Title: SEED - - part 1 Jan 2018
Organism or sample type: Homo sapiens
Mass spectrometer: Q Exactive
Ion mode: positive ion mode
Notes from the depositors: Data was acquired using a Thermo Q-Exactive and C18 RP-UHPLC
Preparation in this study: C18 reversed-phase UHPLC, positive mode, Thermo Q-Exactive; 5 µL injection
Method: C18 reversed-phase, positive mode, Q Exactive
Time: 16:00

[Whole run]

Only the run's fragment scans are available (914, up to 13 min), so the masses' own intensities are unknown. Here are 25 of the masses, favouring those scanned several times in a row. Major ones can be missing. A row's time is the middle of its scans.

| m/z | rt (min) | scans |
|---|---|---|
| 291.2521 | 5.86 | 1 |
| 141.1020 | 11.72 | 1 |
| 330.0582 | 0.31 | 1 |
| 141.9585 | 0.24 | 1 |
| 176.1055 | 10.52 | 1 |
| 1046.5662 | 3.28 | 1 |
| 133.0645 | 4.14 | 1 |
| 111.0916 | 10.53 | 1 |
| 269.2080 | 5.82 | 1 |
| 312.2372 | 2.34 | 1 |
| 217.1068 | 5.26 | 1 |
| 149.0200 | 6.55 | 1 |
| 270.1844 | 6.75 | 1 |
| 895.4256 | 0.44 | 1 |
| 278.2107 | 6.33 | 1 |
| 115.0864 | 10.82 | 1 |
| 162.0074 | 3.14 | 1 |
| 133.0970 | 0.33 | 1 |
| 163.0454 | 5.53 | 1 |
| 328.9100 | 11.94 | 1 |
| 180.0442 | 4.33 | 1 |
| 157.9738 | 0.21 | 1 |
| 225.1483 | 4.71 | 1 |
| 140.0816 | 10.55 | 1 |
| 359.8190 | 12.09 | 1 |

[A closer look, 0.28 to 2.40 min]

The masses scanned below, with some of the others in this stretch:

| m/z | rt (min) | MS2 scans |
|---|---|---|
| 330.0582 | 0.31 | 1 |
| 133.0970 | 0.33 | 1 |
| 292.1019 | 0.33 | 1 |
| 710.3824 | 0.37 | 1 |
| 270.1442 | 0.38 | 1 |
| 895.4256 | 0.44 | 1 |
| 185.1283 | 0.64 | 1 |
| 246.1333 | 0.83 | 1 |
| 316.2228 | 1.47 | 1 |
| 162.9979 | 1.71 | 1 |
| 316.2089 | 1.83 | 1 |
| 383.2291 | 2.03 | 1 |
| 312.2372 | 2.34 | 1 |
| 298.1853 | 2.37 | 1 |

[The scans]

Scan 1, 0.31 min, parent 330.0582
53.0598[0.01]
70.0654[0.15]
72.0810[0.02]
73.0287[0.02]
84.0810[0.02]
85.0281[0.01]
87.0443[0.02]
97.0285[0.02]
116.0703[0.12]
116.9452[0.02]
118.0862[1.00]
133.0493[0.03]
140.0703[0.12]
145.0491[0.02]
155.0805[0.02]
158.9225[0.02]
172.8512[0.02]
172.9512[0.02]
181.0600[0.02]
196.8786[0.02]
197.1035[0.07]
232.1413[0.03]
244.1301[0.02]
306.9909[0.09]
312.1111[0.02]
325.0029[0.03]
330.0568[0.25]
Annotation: The ion is C11H17KNO8+. This ion alone may not settle the call.
Peaks: 330.0568 = C11H17KNO8+ (precursor); 140.0703 = C7H10NO2+; 118.0862 = C5H12NO2+; 116.0703 = C5H10NO2+; 70.0654 = C4H8N+

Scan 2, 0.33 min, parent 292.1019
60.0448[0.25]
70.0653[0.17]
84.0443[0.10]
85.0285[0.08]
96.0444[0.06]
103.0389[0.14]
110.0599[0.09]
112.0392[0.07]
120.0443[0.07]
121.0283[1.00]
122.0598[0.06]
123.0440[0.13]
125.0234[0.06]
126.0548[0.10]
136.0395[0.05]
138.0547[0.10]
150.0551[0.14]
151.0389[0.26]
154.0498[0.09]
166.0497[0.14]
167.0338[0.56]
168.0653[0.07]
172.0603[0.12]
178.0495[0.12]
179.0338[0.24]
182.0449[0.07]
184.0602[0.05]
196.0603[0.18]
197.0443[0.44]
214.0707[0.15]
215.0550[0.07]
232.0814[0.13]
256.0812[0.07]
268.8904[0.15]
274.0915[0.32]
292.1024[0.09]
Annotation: The ion is C11H18NO8+.
Peaks: 292.1024 = C11H18NO8+ (precursor); 274.0915 = C11H16NO7+; 256.0812 = C11H14NO6+; 232.0814 = C9H14NO6+; 215.0550 = C9H11O6+; 214.0707 = C9H12NO5+; 197.0443 = C9H9O5+; 196.0603 = C9H10NO4+; 184.0602 = C8H10NO4+; 182.0449 = C8H8NO4+; 179.0338 = C9H7O4+; 178.0495 = C9H8NO3+; 172.0603 = C7H10NO4+; 168.0653 = C8H10NO3+; 167.0338 = C8H7O4+; 166.0497 = C8H8NO3+; 154.0498 = C7H8NO3+; 151.0389 = C8H7O3+; 150.0551 = C8H8NO2+; 138.0547 = C7H8NO2+; 136.0395 = C7H6NO2+; 126.0548 = C6H8NO2+; 125.0234 = C6H5O3+; 123.0440 = C7H7O2+; 122.0598 = C7H8NO+; 121.0283 = C7H5O2+; 120.0443 = C7H6NO+; 112.0392 = C5H6NO2+; 110.0599 = C6H8NO+; 103.0389 = C4H7O3+; 96.0444 = C5H6NO+; 85.0285 = C4H5O2+; 84.0443 = C4H6NO+; 70.0653 = C4H8N+; 60.0448 = C2H6NO+

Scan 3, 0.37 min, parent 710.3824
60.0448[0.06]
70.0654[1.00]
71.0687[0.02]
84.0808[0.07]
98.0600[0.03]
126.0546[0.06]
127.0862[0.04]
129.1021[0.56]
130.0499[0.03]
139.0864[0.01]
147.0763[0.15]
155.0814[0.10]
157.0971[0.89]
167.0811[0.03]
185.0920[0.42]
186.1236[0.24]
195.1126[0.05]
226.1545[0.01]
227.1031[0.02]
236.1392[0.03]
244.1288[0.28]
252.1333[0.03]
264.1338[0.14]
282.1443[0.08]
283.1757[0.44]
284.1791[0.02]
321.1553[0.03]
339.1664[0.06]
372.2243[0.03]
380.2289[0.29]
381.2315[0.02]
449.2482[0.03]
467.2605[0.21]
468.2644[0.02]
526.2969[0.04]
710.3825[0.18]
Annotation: Likely formula C31H51N9O10 ([M+H]+, ion C31H52N9O10+).
Possible structures for C31H51N9O10 [M+H]+ (probability): 13% NCCCCC(NC(=O)CNC(=O)C1CCCN1C(=O)C1CCCN1C(=O)C(N)CO)C(=O)N1CCCC1C(=O)NC(CCC(N)=O)C(=O)O (in silico); 87% not listed
Peaks: 710.3825 = C31H52N9O10+ (precursor); 282.1443 = C13H20N3O4+; 264.1338 = C13H18N3O3+; 244.1288 = C10H18N3O4+; 195.1126 = C10H15N2O2+; 186.1236 = C8H16N3O2+; 185.0920 = C8H13N2O3+; 157.0971 = C7H13N2O2+; 155.0814 = C7H11N2O2+; 147.0763 = C5H11N2O3+; 129.1021 = C6H13N2O+; 126.0546 = C6H8NO2+; 84.0808 = C5H10N+; 70.0654 = C4H8N+; 60.0448 = C2H6NO+

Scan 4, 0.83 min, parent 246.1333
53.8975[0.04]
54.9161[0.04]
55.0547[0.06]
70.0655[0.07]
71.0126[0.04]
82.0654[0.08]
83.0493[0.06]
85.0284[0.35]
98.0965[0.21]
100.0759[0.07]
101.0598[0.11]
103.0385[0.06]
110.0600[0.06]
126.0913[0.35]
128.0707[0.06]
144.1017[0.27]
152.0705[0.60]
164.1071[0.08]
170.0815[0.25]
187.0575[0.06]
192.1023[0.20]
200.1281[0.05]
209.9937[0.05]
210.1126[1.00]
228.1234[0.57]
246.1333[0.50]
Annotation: Likely formula C11H19NO5 ([M+H]+, ion C11H20NO5+).
Peaks: 246.1333 = C11H20NO5+ (precursor); 228.1234 = C11H18NO4+; 210.1126 = C11H16NO3+; 200.1281 = C10H18NO3+; 192.1023 = C11H14NO2+; 170.0815 = C8H12NO3+; 164.1071 = C10H14NO+; 152.0705 = C8H10NO2+; 144.1017 = C7H14NO2+; 128.0707 = C6H10NO2+; 126.0913 = C7H12NO+; 110.0600 = C6H8NO+; 103.0385 = C4H7O3+; 101.0598 = C5H9O2+; 100.0759 = C5H10NO+; 98.0965 = C6H12N+; 85.0284 = C4H5O2+; 83.0493 = C5H7O+; 82.0654 = C5H8N+; 71.0126 = C3H3O2+; 70.0655 = C4H8N+; 55.0547 = C4H7+

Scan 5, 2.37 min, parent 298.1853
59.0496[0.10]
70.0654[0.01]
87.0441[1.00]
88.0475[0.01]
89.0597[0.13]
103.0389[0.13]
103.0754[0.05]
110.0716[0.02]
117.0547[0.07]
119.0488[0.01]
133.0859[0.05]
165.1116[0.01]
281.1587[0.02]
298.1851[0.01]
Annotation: Likely formula C12H24O7 ([M+NH4]+, ion C12H28NO7+).
Possible structures for C12H24O7 [M+NH4]+ (probability): 12% COCCOCCOCCOCCOCC(=O)OC; 9% COCCOCCOCCOCC(=O)OCCOC (in silico); 79% not listed
Peaks: 298.1851 = C12H28NO7+ (precursor); 133.0859 = C6H13O3+; 117.0547 = C5H9O3+; 103.0754 = C5H11O2+; 103.0389 = C4H7O3+; 89.0597 = C4H9O2+; 87.0441 = C4H7O2+; 59.0496 = C3H7O+

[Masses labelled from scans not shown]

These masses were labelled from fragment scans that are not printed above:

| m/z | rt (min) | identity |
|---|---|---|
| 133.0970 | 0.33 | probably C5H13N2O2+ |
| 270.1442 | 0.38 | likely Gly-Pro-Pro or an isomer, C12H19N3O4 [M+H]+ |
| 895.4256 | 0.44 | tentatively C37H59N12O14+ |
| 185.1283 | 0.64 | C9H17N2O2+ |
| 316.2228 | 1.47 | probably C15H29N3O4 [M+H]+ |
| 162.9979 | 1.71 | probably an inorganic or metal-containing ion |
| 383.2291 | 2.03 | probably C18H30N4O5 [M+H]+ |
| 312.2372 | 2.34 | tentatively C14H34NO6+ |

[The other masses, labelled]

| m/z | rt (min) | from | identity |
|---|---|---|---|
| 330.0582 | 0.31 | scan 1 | probably C11H17KNO8+ |
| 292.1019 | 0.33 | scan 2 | C11H18NO8+ |
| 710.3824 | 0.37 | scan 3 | probably C31H51N9O10 [M+H]+ |
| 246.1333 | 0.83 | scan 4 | probably C11H19NO5 [M+H]+ |
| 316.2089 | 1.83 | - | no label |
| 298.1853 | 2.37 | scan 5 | probably C12H24O7 [M+NH4]+ |